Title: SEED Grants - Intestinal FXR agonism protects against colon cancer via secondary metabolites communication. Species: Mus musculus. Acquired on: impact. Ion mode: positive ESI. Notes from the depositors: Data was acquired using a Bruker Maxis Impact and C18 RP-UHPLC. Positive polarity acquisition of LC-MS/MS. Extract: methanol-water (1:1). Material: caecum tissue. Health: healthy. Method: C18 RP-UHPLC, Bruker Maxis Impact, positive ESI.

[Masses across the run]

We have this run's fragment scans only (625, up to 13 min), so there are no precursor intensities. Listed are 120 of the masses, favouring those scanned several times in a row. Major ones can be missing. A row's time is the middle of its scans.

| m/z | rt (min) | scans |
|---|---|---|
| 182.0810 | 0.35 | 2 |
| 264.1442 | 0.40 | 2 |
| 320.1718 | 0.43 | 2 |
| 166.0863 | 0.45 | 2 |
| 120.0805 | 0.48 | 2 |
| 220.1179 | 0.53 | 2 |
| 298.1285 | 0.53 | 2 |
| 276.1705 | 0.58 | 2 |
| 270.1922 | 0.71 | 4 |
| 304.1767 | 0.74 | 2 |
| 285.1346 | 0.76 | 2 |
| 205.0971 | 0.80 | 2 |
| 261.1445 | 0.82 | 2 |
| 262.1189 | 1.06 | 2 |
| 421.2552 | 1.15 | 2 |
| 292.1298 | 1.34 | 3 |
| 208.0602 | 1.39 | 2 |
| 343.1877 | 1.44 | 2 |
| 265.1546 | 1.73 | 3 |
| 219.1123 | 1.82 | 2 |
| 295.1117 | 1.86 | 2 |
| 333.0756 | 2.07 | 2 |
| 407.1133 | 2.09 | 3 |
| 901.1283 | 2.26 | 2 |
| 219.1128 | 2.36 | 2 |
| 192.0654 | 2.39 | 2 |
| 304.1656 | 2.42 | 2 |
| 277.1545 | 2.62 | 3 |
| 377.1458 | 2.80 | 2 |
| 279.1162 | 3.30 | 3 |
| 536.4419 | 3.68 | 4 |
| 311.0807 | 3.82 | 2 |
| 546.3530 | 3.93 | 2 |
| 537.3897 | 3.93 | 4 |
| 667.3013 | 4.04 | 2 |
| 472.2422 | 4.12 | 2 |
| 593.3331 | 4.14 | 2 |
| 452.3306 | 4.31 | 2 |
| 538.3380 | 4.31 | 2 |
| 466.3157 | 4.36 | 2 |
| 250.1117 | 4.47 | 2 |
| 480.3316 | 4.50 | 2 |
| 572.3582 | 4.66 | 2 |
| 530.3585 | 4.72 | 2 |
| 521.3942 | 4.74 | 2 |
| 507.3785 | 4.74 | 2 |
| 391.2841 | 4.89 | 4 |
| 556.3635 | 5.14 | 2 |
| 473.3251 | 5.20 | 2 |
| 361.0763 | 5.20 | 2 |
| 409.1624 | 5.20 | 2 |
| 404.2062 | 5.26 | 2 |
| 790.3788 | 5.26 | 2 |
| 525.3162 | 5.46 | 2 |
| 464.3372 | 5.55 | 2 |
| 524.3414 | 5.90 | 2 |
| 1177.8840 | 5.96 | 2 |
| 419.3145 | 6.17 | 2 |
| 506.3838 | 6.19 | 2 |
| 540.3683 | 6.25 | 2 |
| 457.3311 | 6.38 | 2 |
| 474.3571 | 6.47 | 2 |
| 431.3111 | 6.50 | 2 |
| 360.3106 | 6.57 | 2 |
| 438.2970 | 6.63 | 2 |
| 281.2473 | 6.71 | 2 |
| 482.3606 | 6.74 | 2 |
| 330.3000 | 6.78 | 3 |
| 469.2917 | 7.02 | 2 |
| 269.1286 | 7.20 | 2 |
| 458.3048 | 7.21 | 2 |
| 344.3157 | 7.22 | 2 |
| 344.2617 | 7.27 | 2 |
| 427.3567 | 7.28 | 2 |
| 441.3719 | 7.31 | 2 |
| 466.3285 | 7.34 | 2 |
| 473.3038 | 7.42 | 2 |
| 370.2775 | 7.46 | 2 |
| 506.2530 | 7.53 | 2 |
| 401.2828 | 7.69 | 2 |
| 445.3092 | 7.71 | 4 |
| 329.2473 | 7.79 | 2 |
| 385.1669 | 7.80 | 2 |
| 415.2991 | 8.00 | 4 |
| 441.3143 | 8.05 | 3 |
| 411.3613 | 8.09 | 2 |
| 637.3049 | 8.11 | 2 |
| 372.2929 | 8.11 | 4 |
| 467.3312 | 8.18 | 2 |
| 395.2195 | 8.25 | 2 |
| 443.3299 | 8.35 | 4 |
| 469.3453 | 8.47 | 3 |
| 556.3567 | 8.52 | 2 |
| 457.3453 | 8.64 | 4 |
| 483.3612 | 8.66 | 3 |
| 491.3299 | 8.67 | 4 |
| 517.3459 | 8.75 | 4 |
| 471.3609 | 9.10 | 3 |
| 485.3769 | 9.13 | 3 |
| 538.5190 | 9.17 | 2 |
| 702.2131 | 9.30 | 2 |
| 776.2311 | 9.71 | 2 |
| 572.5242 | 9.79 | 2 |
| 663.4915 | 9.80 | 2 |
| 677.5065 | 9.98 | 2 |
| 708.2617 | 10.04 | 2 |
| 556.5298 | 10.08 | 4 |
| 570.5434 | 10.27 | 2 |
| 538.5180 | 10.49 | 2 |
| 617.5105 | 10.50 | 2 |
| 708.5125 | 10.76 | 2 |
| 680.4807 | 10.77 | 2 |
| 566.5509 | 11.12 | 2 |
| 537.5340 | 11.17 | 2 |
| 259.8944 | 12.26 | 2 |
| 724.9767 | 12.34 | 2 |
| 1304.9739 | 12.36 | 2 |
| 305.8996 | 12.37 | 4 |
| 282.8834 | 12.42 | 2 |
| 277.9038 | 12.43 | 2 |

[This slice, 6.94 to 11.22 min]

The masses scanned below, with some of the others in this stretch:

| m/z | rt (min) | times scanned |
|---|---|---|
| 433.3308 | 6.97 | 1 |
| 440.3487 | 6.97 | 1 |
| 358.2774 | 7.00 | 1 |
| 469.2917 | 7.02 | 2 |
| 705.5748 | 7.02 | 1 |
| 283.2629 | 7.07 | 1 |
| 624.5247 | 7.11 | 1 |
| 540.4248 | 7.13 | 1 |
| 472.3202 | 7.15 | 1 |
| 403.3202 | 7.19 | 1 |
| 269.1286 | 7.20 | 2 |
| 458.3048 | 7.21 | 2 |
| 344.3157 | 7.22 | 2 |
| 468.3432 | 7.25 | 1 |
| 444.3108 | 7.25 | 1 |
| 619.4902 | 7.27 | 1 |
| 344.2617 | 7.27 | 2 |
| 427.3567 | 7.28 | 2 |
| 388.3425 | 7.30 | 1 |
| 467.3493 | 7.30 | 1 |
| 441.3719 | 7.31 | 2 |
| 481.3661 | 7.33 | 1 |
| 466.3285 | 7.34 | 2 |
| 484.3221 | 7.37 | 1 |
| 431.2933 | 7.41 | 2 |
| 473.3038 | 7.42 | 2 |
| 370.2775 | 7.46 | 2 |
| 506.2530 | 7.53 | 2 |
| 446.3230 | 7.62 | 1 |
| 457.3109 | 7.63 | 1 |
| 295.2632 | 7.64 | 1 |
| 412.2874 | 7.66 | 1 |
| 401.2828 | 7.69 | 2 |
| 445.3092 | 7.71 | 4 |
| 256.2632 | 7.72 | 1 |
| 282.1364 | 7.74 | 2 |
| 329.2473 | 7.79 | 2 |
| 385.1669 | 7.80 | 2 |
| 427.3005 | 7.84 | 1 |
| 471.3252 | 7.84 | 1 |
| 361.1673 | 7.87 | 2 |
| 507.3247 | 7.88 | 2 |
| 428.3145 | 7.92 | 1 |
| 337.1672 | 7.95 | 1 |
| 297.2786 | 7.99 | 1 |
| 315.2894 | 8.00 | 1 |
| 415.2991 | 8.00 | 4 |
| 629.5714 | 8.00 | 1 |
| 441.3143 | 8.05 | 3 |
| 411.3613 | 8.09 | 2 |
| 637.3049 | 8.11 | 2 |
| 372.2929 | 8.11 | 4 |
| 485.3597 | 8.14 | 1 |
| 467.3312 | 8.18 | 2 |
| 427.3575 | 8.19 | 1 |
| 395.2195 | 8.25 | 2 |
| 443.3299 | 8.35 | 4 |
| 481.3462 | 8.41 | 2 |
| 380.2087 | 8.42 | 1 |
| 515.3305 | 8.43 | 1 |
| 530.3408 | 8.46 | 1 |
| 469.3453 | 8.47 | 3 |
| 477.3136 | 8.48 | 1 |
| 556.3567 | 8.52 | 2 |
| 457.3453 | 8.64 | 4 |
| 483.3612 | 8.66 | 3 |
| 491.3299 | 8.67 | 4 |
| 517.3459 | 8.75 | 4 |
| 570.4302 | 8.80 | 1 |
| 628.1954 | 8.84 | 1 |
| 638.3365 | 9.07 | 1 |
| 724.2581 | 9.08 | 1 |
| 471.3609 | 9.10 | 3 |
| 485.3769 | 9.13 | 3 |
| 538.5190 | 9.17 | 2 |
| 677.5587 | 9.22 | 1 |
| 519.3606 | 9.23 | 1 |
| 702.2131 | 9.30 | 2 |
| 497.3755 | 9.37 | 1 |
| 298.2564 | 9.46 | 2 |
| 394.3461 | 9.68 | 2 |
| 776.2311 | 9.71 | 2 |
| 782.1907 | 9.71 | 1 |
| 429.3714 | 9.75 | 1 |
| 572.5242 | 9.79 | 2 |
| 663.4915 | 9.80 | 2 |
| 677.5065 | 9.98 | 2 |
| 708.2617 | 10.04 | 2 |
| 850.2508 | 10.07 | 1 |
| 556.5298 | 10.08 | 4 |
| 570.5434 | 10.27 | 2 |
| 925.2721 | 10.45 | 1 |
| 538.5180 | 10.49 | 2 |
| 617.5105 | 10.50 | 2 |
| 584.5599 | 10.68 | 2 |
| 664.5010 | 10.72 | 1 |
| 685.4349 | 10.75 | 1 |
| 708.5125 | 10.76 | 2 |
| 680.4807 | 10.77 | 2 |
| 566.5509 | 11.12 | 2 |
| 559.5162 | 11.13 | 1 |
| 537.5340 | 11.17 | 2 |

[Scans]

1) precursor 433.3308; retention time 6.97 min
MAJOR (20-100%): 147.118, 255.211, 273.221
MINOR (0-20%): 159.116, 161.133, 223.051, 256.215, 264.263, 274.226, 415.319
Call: Likely formula C27H44O4 ([M+H]+, ion C27H45O4+).
Assigned peaks: 415.319 = C27H43O3+ (loss of H2O); 273.221 = C19H29O+; 255.211 = C19H27+; 161.133 = C12H17+; 159.116 = C12H15+

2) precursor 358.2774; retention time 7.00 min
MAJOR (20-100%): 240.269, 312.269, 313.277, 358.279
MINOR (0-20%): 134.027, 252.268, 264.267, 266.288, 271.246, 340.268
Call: Tentative composition C20H40NO2S+.

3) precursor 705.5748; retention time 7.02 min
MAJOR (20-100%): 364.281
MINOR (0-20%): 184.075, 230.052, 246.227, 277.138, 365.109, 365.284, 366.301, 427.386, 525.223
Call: Tentative composition C40H78N2NaO6+. This scan alone may not settle the call.
Assigned peaks: 364.281 = C20H39NNaO3+; 277.138 = C11H21N2O6+; 184.075 = C12H10NO+

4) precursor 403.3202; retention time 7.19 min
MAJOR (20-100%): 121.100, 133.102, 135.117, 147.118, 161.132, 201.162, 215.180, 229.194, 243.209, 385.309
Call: Ion formula C26H43O3+; adduct and structure open.
Assigned peaks: 385.309 = C26H41O2+ (loss of H2O); 243.209 = C18H27+; 229.194 = C17H25+; 215.180 = C16H23+; 161.132 = C12H17+; 135.117 = C10H15+; 133.102 = C10H13+

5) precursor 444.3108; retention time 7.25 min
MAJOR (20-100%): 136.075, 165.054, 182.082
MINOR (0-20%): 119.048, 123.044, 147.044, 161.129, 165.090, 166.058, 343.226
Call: Likely formula C27H41NO4 ([M+H]+, ion C27H42NO4+). Class: Carboxylic acids and derivatives.
Assigned peaks: 343.226 = C22H31O3+; 165.090 = C10H13O2+; 165.054 = C9H9O3+; 147.044 = C9H7O2+; 136.075 = C8H10NO+; 123.044 = C7H7O2+

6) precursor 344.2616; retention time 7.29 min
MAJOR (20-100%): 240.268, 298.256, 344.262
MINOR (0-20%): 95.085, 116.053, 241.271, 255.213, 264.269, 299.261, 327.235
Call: Likely formula C19H37NO2S ([M+H]+, ion C19H38NO2S+).
Assigned peaks: 344.262 = C19H38NO2S+ precursor; 327.235 = C19H35O2S+ (loss of NH3); 298.256 = C18H36NS+ (loss of CH2O2); 255.213 = C16H31S+ (loss of C3H7NO2); 240.268 = C16H34N+; 116.053 = C5H10NS+; 95.085 = C7H11+
Structure candidates for C19H37NO2S [M+H]+, most likely first: CCCCCCCCCCCCCCCC1NC(C(=O)O)CS1 (in silico), p=0.21; none of these, p=0.79

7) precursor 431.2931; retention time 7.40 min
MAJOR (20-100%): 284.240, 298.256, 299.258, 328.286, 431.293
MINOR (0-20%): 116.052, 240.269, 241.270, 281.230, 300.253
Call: Formula candidates: C22H43N2O4S+, score 0.73. Top candidate: [M+H]+ of C22H42N2O4S. Under C22H43N2O4S+: fragments: 300.253 C17H34NO3+, 298.256 C18H36NS+, 284.240 C17H34NS+, 240.269 C16H34N+, 116.052 C5H10NS+. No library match.

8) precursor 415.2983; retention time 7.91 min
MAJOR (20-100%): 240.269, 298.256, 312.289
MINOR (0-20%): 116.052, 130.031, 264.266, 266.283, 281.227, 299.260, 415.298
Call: Likely formula C22H42N2O3S ([M+H]+, ion C22H43N2O3S+).
Assigned peaks: 415.298 = C22H43N2O3S+ precursor; 312.289 = C19H38NO2+; 298.256 = C18H36NS+; 281.227 = C21H29+; 240.269 = C16H34N+; 130.031 = C5H8NOS+; 116.052 = C5H10NS+
Structure candidates for C22H42N2O3S [M+H]+, most likely first: CCCCCCCCCCCCCCCC1NC(C(=O)NC(C)C(=O)O)CS1 (in silico), p=0.17; none of these, p=0.83

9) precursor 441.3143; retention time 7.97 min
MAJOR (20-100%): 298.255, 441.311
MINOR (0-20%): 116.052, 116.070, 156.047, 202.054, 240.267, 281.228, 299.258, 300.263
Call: Formula candidates: C24H45N2O3S+, score 0.66. Top candidate: [M+H]+ of C24H44N2O3S. Under C24H45N2O3S+: peaks explained: 298.255 C18H36NS+, 202.054 C8H12NO3S+, 156.047 C7H10NOS+, 116.070 C5H10NO2+, 116.052 C5H10NS+. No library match.

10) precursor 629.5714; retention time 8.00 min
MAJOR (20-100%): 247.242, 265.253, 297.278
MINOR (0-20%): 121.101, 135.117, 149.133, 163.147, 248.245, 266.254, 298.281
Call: Ion formula C38H77O6+; adduct and structure open. Class: Fatty Acyls.
Assigned peaks: 297.278 = C19H37O2+; 265.253 = C18H33O+; 247.242 = C18H31+; 163.147 = C12H19+; 149.133 = C11H17+; 135.117 = C10H15+; 121.101 = C9H13+

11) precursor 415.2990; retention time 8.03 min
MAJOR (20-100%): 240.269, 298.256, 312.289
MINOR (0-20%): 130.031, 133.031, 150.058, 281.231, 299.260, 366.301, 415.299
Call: Likely formula C22H42N2O3S ([M+H]+, ion C22H43N2O3S+). Class: Carboxylic acids and derivatives. This scan alone may not settle the call.
Assigned peaks: 415.299 = C22H43N2O3S+ precursor; 312.289 = C19H38NO2+; 298.256 = C18H36NS+; 240.269 = C16H34N+; 150.058 = C5H12NO2S+; 133.031 = C5H9O2S+; 130.031 = C5H8NOS+
Structure candidates for C22H42N2O3S [M+H]+, most likely first: CCCCCCCCCCCCCCCC1NC(C(=O)NC(C)C(=O)O)CS1 (in silico), p=0.14; none of these, p=0.86

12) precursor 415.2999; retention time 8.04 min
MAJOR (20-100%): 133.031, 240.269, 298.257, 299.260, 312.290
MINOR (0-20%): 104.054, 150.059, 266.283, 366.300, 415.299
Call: Ion formula C22H43N2O3S+; adduct and structure open. This scan alone may not settle the call.

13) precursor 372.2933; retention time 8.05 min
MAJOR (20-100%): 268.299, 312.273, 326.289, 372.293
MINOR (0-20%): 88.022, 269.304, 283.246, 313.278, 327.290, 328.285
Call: Tentative composition C21H42NO2S+. This scan alone may not settle the call.
Assigned peaks: 372.293 = C21H42NO2S+ precursor; 283.246 = C18H35S+ (loss of C3H7NO2); 268.299 = C18H38N+; 88.022 = C3H6NS+
Structure candidates for C21H41NO2S [M+H]+, most likely first: 2-(octadec-9-enylamino)-3-sulfanylpropanoic acid, CCCCCCCCC=CCCCCCCCCNC(CS)C(=O)O, p=0.15; none of these, p=0.85

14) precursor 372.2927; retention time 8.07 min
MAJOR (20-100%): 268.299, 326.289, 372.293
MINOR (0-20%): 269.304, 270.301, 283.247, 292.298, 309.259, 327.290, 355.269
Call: Tentative composition C21H42NO2S+. This scan alone may not settle the call.
Assigned peaks: 372.293 = C21H42NO2S+ precursor; 268.299 = C18H38N+
Structure candidates for C21H41NO2S [M+H]+, most likely first: 2-(octadec-9-enylamino)-3-sulfanylpropanoic acid, CCCCCCCCC=CCCCCCCCCNC(CS)C(=O)O, p=0.15; none of these, p=0.85

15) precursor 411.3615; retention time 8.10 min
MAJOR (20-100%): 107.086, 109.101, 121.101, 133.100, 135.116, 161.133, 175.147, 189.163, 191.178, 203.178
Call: Likely formula C29H46O ([M+H]+, ion C29H47O+). Class: Prenol lipids.
Assigned peaks: 189.163 = C14H21+; 175.147 = C13H19+; 161.133 = C12H17+; 135.116 = C10H15+; 133.100 = C10H13+; 121.101 = C9H13+; 109.101 = C8H13+; 107.086 = C8H11+
Structure candidates for C29H46O [M+H]+, most likely first: CC1(C)CCC2CCC3(C)C(=CCC4C5(C)CCC(=O)C(C)(C)C5CCC43C)C2C1, p=0.29; CC1CCC2(C)CCC3(C)C(=CCC4C5(C)CCC(=O)C(C)C5CCC43C)C2C1C, p=0.03; none of these, p=0.68

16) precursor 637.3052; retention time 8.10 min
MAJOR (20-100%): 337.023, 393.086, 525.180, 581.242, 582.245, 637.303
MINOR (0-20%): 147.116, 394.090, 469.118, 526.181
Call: Tentative composition C33H51O8P2+.
Assigned peaks: 637.303 = C33H51O8P2+ precursor; 581.242 = C29H43O8P2+ (loss of C4H8); 525.180 = C25H35O8P2+; 469.118 = C21H27O8P2+; 393.086 = C15H23O8P2+; 337.023 = C11H15O8P2+; 147.116 = C11H15+
Structure candidates for C33H50O8P2 [M+H]+, most likely first: CC(C)(C)c1ccc(OP2(=O)OCC3(CO2)COP(=O)(Oc2ccc(C(C)(C)C)cc2C(C)(C)C)OC3)c(C(C)(C)C)c1, p=0.47; none of these, p=0.53

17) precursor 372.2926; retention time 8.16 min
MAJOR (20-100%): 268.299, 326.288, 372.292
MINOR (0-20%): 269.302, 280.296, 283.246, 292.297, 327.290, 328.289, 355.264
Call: Likely formula C21H41NO2S ([M+H]+, ion C21H42NO2S+).
Assigned peaks: 372.292 = C21H42NO2S+ precursor; 326.288 = C20H40NS+ (loss of CH2O2); 283.246 = C18H35S+ (loss of C3H7NO2); 268.299 = C18H38N+
Structure candidates for C21H41NO2S [M+H]+, most likely first: CCCCCCCCCCCCCCCCCC1NC(C(=O)O)CS1 (in silico), p=0.22; none of these, p=0.78

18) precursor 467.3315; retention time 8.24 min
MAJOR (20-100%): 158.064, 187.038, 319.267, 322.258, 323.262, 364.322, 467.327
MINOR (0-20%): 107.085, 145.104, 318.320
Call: Low-mass fragments fit 107.085 C8H11+. Formula: undetermined. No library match.

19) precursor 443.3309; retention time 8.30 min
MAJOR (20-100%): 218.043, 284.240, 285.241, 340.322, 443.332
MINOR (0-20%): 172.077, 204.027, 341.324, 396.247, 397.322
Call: Tentative composition C24H47N2O3S+. This scan alone may not settle the call.

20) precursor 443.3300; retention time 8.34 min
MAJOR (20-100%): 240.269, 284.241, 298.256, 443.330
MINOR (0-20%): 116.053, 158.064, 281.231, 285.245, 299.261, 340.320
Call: Likely formula C24H46N2O3S ([M+H]+, ion C24H47N2O3S+). Class: Carboxylic acids and derivatives. This scan alone may not settle the call.
Assigned peaks: 443.330 = C24H47N2O3S+ precursor; 340.320 = C21H42NO2+; 298.256 = C18H36NS+; 284.241 = C17H34NS+; 240.269 = C16H34N+; 158.064 = C7H12NOS+; 116.053 = C5H10NS+
Structure candidates for C24H46N2O3S [M+H]+, most likely first: CCCCCCCCCCCCCCCC1NC(C(=O)NC(C(=O)O)C(C)C)CS1 (in silico), p=0.15; CCCCCCCCC=CCCCCCCNC(CS)C(=O)NC(C(=O)O)C(C)C (in silico), p=0.05; none of these, p=0.80

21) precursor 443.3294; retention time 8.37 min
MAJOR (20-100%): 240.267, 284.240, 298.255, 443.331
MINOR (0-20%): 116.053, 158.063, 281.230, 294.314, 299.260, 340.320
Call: Likely formula C24H46N2O3S ([M+H]+, ion C24H47N2O3S+).
Assigned peaks: 443.331 = C24H47N2O3S+ precursor; 340.320 = C21H42NO2+; 298.255 = C18H36NS+; 294.314 = C20H40N+; 284.240 = C17H34NS+; 281.230 = C18H33S+; 240.267 = C16H34N+; 158.063 = C7H12NOS+; 116.053 = C5H10NS+
Structure candidates for C24H46N2O3S [M+H]+, most likely first: CCCCCCCCCCCCCCCC1NC(C(=O)NC(C(=O)O)C(C)C)CS1 (in silico), p=0.17; CCCCCCCCC=CCCCCCCNC(CS)C(=O)NC(C(=O)O)C(C)C (in silico), p=0.06; none of these, p=0.77

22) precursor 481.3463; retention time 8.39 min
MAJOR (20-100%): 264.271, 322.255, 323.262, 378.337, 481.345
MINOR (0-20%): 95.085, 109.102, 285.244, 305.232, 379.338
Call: Low-mass fragments fit 95.085 C7H11+. Formula candidates: C27H49N2O3S+, score 0.21. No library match.

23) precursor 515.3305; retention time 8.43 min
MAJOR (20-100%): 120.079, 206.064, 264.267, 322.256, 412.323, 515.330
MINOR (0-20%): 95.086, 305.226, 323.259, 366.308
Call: Tentative composition C30H47N2O3S+. This scan alone may not settle the call.

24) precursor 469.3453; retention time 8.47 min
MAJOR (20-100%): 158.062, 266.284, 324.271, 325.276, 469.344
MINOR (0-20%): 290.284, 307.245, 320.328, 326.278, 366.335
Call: Likely formula C26H48N2O3S ([M+H]+, ion C26H49N2O3S+).
Assigned peaks: 469.344 = C26H49N2O3S+ precursor; 366.335 = C23H44NO2+; 324.271 = C20H38NS+; 307.245 = C20H35S+; 290.284 = C20H36N+; 266.284 = C18H36N+
Structure candidates for C26H48N2O3S [M+H]+, most likely first: CCCCCC=CCC=CCCCCCCCCNC(CS)C(=O)NC(C(=O)O)C(C)C (in silico), p=0.11; CC(C)C(NC(=O)C1CSC2(CCCCCCCCCCCCCCCCC2)N1)C(=O)O (in silico), p=0.05; none of these, p=0.84

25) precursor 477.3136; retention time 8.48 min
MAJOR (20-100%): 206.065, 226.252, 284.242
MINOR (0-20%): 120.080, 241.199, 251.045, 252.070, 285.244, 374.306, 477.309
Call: Likely formula C27H44N2O3S ([M+H]+, ion C27H45N2O3S+).

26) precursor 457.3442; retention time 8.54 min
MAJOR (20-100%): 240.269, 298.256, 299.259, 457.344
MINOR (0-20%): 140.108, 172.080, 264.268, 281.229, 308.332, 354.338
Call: Likely formula C25H48N2O3S ([M+H]+, ion C25H49N2O3S+).
Assigned peaks: 457.344 = C25H49N2O3S+ precursor; 298.256 = C18H36NS+; 281.229 = C18H33S+; 264.268 = C18H34N+; 240.269 = C16H34N+; 172.080 = C8H14NOS+; 140.108 = C8H14NO+

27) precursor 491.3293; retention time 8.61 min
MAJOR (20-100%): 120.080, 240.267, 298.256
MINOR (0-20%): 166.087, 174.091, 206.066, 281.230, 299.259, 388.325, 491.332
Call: Likely formula C28H46N2O3S ([M+H]+, ion C28H47N2O3S+).
Assigned peaks: 491.332 = C28H47N2O3S+ precursor; 298.256 = C18H36NS+; 281.230 = C18H33S+; 174.091 = C11H12NO+; 166.087 = C9H12NO2+; 120.080 = C8H10N+
Structure candidates for C28H46N2O3S [M+H]+, most likely first: CCCCCCCCCCCCCCCC1NC(C(=O)NC(Cc2ccccc2)C(=O)O)CS1 (in silico), p=0.19; none of these, p=0.81

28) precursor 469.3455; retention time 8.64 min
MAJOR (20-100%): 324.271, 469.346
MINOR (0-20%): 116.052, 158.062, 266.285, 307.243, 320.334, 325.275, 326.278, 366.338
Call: Likely formula C26H48N2O3S ([M+H]+, ion C26H49N2O3S+).
Assigned peaks: 469.346 = C26H49N2O3S+ precursor; 324.271 = C20H38NS+; 158.062 = C7H12NOS+; 116.052 = C5H10NS+
Structure candidates for C26H48N2O3S [M+H]+, most likely first: CCCCCC=CCC=CCCCCCCCCNC(CS)C(=O)NC(C(=O)O)C(C)C (in silico), p=0.11; CC(C)C(NC(=O)C1CSC2(CCCCCCCCCCCCCCCCC2)N1)C(=O)O (in silico), p=0.05; none of these, p=0.84

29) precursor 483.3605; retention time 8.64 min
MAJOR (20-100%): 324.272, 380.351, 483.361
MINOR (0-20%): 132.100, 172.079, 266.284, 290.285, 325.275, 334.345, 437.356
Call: Likely formula C27H50N2O3S ([M+H]+, ion C27H51N2O3S+).
Assigned peaks: 483.361 = C27H51N2O3S+ precursor; 437.356 = C26H49N2OS+ (loss of CH2O2); 380.351 = C24H46NO2+; 324.272 = C20H38NS+; 290.285 = C20H36N+; 266.284 = C18H36N+; 172.079 = C8H14NOS+

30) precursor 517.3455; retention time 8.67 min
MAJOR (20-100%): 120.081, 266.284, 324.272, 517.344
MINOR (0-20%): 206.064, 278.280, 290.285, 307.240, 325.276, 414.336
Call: Likely formula C30H48N2O3S ([M+H]+, ion C30H49N2O3S+).
Assigned peaks: 517.344 = C30H49N2O3S+ precursor; 414.336 = C27H44NO2+; 324.272 = C20H38NS+; 266.284 = C18H36N+; 206.064 = C11H12NOS+; 120.081 = C8H10N+
Structure candidates for C30H48N2O3S [M+H]+, most likely first: CCCCCC=CCC=CCCCCCCCCNC(CS)C(=O)NC(Cc1ccccc1)C(=O)O (in silico), p=0.16; O=C(O)C(Cc1ccccc1)NC(=O)C1CSC2(CCCCCCCCCCCCCCCCC2)N1 (in silico), p=0.05; none of these, p=0.79

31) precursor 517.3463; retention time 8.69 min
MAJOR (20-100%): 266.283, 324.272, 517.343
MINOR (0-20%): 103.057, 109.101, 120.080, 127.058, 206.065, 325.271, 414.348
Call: Likely formula C30H48N2O3S ([M+H]+, ion C30H49N2O3S+). Class: Carboxylic acids and derivatives. This scan alone may not settle the call.
Assigned peaks: 517.343 = C30H49N2O3S+ precursor; 414.348 = C28H46O2+•; 324.272 = C20H38NS+; 127.058 = C7H11S+; 120.080 = C8H10N+; 109.101 = C8H13+; 103.057 = C5H11S+
Structure candidates for C30H48N2O3S [M+H]+, most likely first: CCCCCC=CCC=CCCCCCCCCNC(CS)C(=O)NC(Cc1ccccc1)C(=O)O (in silico), p=0.13; O=C(O)C(Cc1ccccc1)NC(=O)C1CSC2(CCCCCCCCCCCCCCCCC2)N1 (in silico), p=0.04; none of these, p=0.83

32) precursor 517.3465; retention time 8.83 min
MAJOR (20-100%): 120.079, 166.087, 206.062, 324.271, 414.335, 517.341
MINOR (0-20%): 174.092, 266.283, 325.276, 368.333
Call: Likely formula C30H48N2O3S ([M+H]+, ion C30H49N2O3S+). This scan alone may not settle the call.
Assigned peaks: 517.341 = C30H49N2O3S+ precursor; 414.335 = C27H44NO2+; 324.271 = C20H38NS+; 266.283 = C18H36N+; 206.062 = C11H12NOS+; 174.092 = C11H12NO+; 166.087 = C9H12NO2+
Structure candidates for C30H48N2O3S [M+H]+, most likely first: CCCCCC=CCC=CCCCCCCCCNC(CS)C(=O)NC(Cc1ccccc1)C(=O)O (in silico), p=0.13; O=C(O)C(Cc1ccccc1)NC(=O)C1CSC2(CCCCCCCCCCCCCCCCC2)N1 (in silico), p=0.04; none of these, p=0.83

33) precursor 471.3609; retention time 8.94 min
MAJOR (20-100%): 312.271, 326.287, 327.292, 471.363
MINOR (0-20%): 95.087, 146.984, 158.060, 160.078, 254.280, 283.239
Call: Formula candidates: C26H51N2O3S+, score 0.17. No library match.

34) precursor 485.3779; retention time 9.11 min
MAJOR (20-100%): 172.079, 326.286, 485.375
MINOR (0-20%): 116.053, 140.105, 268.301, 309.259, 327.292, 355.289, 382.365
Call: Likely formula C27H52N2O3S ([M+H]+, ion C27H53N2O3S+).

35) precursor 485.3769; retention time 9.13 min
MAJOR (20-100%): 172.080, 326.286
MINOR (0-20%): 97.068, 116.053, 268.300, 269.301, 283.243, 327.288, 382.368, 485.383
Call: Likely formula C27H52N2O3S ([M+H]+, ion C27H53N2O3S+).

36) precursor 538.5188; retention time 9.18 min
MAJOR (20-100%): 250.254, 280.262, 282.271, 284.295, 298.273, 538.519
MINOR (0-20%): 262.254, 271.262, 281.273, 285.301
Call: Ion formula C34H68NO3+; adduct and structure open. This scan alone may not settle the call.
Assigned peaks: 538.519 = C34H68NO3+ precursor; 298.273 = C18H36NO2+; 284.295 = C18H38NO+; 280.262 = C18H34NO+; 271.262 = C17H35O2+

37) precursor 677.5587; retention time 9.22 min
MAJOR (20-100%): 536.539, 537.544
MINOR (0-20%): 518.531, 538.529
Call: [M+H]+ of PE-Cer 35:0;O2, C37H77N2O6P.
Assigned peaks: 536.539 = C35H70NO2+

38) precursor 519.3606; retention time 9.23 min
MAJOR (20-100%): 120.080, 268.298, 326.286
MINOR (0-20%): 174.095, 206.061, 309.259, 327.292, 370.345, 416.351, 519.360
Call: Likely formula C30H50N2O3S ([M+H]+, ion C30H51N2O3S+).
Assigned peaks: 519.360 = C30H51N2O3S+ precursor; 416.351 = C27H46NO2+; 370.345 = C26H44N+; 327.292 = C23H37N+•; 326.286 = C20H40NS+; 309.259 = C20H37S+; 174.095 = C8H16NOS+; 120.080 = C8H10N+
Structure candidates for C30H50N2O3S [M+H]+, most likely first: CCCCCCCCC=CCCCCCCCCNC(CS)C(=O)NC(Cc1ccccc1)C(=O)O (in silico), p=0.21; none of these, p=0.79

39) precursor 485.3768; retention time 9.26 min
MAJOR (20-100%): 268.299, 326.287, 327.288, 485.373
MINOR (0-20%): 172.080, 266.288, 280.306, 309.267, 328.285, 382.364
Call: Likely formula C27H52N2O3S ([M+H]+, ion C27H53N2O3S+).
Assigned peaks: 485.373 = C27H53N2O3S+ precursor; 328.285 = C19H38NO3+; 326.287 = C20H40NS+; 268.299 = C18H38N+; 172.080 = C8H14NOS+

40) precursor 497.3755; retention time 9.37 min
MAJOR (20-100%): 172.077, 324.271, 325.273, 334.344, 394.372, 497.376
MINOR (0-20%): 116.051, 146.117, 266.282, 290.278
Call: Formula: undetermined. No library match.

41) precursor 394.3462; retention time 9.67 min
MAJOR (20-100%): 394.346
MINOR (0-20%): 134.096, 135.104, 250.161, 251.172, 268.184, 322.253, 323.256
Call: [M+H]+ of C28H43N; best candidate, uncertain: DODPA, CC(C)(C)CC(C)(C)c1ccc(Nc2ccc(C(C)(C)CC(C)(C)C)cc2)cc1.
Assigned peaks: 394.346 = C28H44N+ precursor; 322.253 = C23H32N+ (loss of C5H12); 134.096 = C9H12N+
Structure candidates for C28H43N [M+H]+, most likely first: DODPA, CC(C)(C)CC(C)(C)c1ccc(Nc2ccc(C(C)(C)CC(C)(C)C)cc2)cc1, p=0.70; CCCCCC(C)(C)c1ccc(Nc2ccc(C(C)(C)CCCCC)cc2)cc1, p=0.12; CCC(C)(C)C(C)(C)c1ccc(Nc2ccc(C(C)(C)C(C)(C)CC)cc2)cc1, p=0.04; none of these, p=0.14

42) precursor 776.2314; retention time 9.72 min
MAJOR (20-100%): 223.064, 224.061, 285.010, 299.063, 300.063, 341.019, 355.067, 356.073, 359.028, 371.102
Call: Likely siloxane background ion.

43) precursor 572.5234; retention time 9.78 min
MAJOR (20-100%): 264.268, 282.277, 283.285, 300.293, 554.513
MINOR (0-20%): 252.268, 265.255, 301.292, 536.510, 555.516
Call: Tentative composition C34H70NO5+. The call may need more than this one scan.

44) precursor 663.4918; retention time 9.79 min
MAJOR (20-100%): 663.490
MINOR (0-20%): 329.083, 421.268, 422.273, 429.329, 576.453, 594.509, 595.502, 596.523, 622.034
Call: Likely formula C36H68N2O7 ([M+Na]+, ion C36H68N2NaO7+). Class: Carboxylic acids and derivatives. This scan alone may not settle the call.
Assigned peaks: 663.490 = C36H68N2NaO7+ precursor; 594.509 = C36H68NO5+ (loss of NNaO2); 429.329 = C21H46N2NaO5+; 421.268 = C21H38N2NaO5+
Structure candidates for C36H68N2O7 [M+Na]+, most likely first: CC(C)CCCCCCCCCCCC(=O)OC(CCCCCCCCCCC(C)C)CC(=O)NCC(=O)NC(CO)C(=O)O, p=0.28; NAGlySer 15:0/16:0, CCCCCCCCCCCCCCC(=O)OC(CCCCCCCC)CCCCCCC(=O)NCC(=O)NC(CO)C(=O)O, p=0.13; Topostin D (D640), CCCCCCCCCCCCCC(CC(=O)NCC(=O)NC(CO)C(=O)O)OC(=O)CCCCCCCCCCCC(C)C, p=0.10; none of these, p=0.49

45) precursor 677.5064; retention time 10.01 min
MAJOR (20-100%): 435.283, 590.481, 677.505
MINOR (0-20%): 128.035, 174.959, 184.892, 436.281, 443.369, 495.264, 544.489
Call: Ion formula C37H70N2NaO7+; adduct and structure open. This scan alone may not settle the call.

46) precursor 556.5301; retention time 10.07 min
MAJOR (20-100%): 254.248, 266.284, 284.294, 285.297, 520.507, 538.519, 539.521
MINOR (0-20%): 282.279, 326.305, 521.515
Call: Likely the lipid Cer 34:0;O3 (C34H69NO4, [M+H]+).
Assigned peaks: 538.519 = C34H68NO3+ (loss of H2O); 520.507 = C34H66NO2+ (loss of 2 H2O); 326.305 = C20H40NO2+; 284.294 = C18H38NO+; 282.279 = C18H36NO+; 266.284 = C18H36N+; 254.248 = C16H32NO+

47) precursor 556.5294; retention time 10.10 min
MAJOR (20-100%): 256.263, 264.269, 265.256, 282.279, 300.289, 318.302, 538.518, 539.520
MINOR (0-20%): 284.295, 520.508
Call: Likely the lipid Cer 34:0;O3 (C34H69NO4, [M+H]+).
Assigned peaks: 538.518 = C34H68NO3+ (loss of H2O); 520.508 = C34H66NO2+ (loss of 2 H2O); 300.289 = C18H38NO2+; 284.295 = C18H38NO+; 282.279 = C18H36NO+; 264.269 = C18H34N+; 256.263 = C16H34NO+

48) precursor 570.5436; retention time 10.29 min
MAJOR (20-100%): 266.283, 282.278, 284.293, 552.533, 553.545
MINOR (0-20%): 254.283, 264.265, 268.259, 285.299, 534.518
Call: Tentative composition C35H72NO4+.

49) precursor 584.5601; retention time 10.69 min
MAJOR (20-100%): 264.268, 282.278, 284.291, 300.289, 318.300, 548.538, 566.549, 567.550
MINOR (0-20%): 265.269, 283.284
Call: Likely formula C36H73NO4 ([M+H]+, ion C36H74NO4+).
Assigned peaks: 566.549 = C36H72NO3+ (loss of H2O); 548.538 = C36H70NO2+ (loss of 2 H2O); 318.300 = C18H40NO3+; 300.289 = C18H38NO2+; 282.278 = C18H36NO+; 264.268 = C18H34N+

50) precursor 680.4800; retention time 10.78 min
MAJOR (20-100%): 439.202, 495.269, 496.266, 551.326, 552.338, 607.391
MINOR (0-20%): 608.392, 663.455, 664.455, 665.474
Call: Likely Tris(2,4-di-tert-butylphenyl)phosphate, CC(C)(C)c1ccc(OP(=O)(Oc2ccc(C(C)(C)C)cc2C(C)(C)C)Oc2ccc(C(C)(C)C)cc2C(C)(C)C)c(C(C)(C)C)c1 (C42H63O4P, [M+NH4]+).
Assigned peaks: 663.455 = C42H64O4P+ (loss of NH3); 607.391 = C38H56O4P+ (loss of C4H11N); 551.326 = C34H48O4P+; 439.202 = C26H32O4P+
Structure candidates for C42H63O4P [M+NH4]+, most likely first: Tris(2,4-di-tert-butylphenyl)phosphate, CC(C)(C)c1ccc(OP(=O)(Oc2ccc(C(C)(C)C)cc2C(C)(C)C)Oc2ccc(C(C)(C)C)cc2C(C)(C)C)c(C(C)(C)C)c1, p=0.79; none of these, p=0.21

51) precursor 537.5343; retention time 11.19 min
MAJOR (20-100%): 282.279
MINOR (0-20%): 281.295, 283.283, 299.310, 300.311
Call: Likely formula C34H68N2O2 ([M+H]+, ion C34H69N2O2+). This scan alone may not settle the call.
Assigned peaks: 282.279 = C18H36NO+; 281.295 = C18H37N2+
Structure candidates for C34H68N2O2 [M+H]+, most likely first: N-[2-(hexadecanoylamino)ethyl]hexadecanamide, CCCCCCCCCCCCCCCC(=O)NCCNC(=O)CCCCCCCCCCCCCCC, p=0.45; none of these, p=0.55

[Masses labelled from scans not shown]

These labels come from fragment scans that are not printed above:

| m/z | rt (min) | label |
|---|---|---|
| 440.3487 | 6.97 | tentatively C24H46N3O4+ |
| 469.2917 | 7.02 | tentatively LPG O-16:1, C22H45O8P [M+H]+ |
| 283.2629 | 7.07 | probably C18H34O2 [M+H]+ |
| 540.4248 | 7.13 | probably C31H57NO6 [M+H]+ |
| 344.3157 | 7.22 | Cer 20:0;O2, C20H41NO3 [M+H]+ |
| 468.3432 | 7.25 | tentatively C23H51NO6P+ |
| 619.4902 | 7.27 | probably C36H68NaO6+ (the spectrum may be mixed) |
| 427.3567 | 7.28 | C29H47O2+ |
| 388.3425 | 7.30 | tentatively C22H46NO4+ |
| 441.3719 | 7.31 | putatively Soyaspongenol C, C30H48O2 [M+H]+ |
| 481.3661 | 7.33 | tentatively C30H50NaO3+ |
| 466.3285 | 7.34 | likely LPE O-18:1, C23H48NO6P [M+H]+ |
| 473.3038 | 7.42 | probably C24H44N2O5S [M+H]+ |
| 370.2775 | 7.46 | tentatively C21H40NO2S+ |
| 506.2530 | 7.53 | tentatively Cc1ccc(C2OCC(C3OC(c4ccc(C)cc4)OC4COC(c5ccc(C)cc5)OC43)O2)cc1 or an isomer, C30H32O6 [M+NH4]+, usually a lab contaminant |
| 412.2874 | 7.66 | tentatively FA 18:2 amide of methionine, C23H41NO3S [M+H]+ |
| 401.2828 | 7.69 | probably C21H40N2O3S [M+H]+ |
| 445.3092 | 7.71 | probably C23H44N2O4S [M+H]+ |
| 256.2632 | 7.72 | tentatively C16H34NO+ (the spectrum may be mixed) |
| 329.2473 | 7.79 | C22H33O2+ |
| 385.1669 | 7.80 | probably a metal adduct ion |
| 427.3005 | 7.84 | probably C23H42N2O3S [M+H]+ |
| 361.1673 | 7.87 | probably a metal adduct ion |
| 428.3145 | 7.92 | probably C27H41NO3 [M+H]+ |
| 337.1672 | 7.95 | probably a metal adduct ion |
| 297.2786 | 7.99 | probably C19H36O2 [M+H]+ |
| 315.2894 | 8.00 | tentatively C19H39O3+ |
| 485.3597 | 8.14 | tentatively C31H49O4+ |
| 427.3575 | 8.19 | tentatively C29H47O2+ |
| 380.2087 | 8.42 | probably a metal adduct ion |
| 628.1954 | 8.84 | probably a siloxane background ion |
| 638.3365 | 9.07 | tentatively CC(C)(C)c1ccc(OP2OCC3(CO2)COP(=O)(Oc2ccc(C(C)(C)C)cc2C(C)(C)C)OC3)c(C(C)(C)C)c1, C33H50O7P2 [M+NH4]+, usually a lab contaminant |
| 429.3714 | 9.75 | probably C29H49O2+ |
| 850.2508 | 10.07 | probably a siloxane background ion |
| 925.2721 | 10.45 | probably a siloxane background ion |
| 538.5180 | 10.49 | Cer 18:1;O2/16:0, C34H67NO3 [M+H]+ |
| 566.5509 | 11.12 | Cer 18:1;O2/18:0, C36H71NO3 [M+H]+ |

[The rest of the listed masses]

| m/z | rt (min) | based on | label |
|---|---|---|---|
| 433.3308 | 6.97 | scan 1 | probably C27H44O4 [M+H]+ |
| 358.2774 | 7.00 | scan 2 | tentatively C20H40NO2S+ |
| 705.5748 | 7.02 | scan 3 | tentatively C40H78N2NaO6+ |
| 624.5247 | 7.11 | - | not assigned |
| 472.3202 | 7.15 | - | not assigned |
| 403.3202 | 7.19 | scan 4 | C26H43O3+ |
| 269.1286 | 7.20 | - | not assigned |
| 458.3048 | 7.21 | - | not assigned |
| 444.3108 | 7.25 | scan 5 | probably C27H41NO4 [M+H]+ |
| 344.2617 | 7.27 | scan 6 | probably C19H37NO2S [M+H]+ |
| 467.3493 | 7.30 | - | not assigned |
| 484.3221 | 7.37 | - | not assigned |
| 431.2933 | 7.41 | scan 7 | not assigned |
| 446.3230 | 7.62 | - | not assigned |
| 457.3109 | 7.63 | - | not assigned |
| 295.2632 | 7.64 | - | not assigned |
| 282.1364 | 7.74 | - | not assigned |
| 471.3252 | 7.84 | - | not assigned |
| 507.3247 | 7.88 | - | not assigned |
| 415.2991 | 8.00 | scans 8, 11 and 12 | probably C22H42N2O3S [M+H]+ |
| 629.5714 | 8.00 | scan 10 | C38H77O6+ |
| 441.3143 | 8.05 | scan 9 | not assigned |
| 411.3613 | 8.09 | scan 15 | probably C29H46O [M+H]+ |
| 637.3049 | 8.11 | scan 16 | tentatively C33H51O8P2+ |
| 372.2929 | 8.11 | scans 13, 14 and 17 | probably C21H41NO2S [M+H]+ |
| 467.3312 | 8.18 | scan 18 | not assigned |
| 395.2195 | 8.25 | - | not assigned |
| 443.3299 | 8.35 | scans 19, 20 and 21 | probably C24H46N2O3S [M+H]+ |
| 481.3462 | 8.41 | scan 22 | not assigned |
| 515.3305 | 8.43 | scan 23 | tentatively C30H47N2O3S+ |
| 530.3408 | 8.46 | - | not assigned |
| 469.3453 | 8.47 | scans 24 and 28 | probably C26H48N2O3S [M+H]+ |
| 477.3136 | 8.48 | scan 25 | probably C27H44N2O3S [M+H]+ |
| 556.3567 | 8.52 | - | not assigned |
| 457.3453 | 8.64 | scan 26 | probably C25H48N2O3S [M+H]+ |
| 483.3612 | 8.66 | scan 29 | probably C27H50N2O3S [M+H]+ |
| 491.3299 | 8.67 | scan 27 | probably C28H46N2O3S [M+H]+ |
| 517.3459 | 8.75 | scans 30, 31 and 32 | probably C30H48N2O3S [M+H]+ |
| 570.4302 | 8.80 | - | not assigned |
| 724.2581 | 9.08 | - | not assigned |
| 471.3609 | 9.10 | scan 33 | not assigned |
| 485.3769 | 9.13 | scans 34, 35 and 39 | probably C27H52N2O3S [M+H]+ |
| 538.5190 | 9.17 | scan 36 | probably C34H68NO3+ |
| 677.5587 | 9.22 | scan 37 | PE-Cer 35:0;O2, C37H77N2O6P [M+H]+ |
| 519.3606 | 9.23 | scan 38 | probably C30H50N2O3S [M+H]+ |
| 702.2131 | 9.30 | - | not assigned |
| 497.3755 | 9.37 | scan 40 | not assigned |
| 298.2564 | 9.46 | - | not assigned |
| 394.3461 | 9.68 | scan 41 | tentatively DODPA, C28H43N [M+H]+, usually a lab contaminant |
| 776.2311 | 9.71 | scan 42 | probably a siloxane background ion |
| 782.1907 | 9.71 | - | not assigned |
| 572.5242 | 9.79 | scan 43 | tentatively C34H70NO5+ |
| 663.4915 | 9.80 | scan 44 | probably C36H68N2O7 [M+Na]+ |
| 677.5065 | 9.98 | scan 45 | probably C37H70N2NaO7+ |
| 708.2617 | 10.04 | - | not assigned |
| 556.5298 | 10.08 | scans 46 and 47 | likely Cer 34:0;O3, C34H69NO4 [M+H]+ |
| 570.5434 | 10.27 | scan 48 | tentatively C35H72NO4+ |
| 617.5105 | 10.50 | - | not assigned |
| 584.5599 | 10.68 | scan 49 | probably C36H73NO4 [M+H]+ |
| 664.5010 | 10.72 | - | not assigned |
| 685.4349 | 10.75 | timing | probably [M+Na]+ of the molecule that gives 680.4807 (likely Tris(2,4-di-tert-butylphenyl)phosphate), usually a lab contaminant |
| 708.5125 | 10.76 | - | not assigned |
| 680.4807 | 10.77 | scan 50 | likely Tris(2,4-di-tert-butylphenyl)phosphate, C42H63O4P [M+NH4]+, usually a lab contaminant |
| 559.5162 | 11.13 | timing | probably [M+Na]+ of the molecule that gives 537.5340 (C34H68N2O2) |
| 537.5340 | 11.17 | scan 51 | probably C34H68N2O2 [M+H]+ |

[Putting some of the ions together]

- At 10.77 min, 2 masses probably come from one molecule, likely Tris(2,4-di-tert-butylphenyl)phosphate (C42H63O4P), usually a lab contaminant: 680.4807 [M+NH4]+ and 685.4349 [M+Na]+.
- At 11.17 min, 2 masses probably come from one molecule, C34H68N2O2: 537.5340 [M+H]+ and 559.5162 [M+Na]+.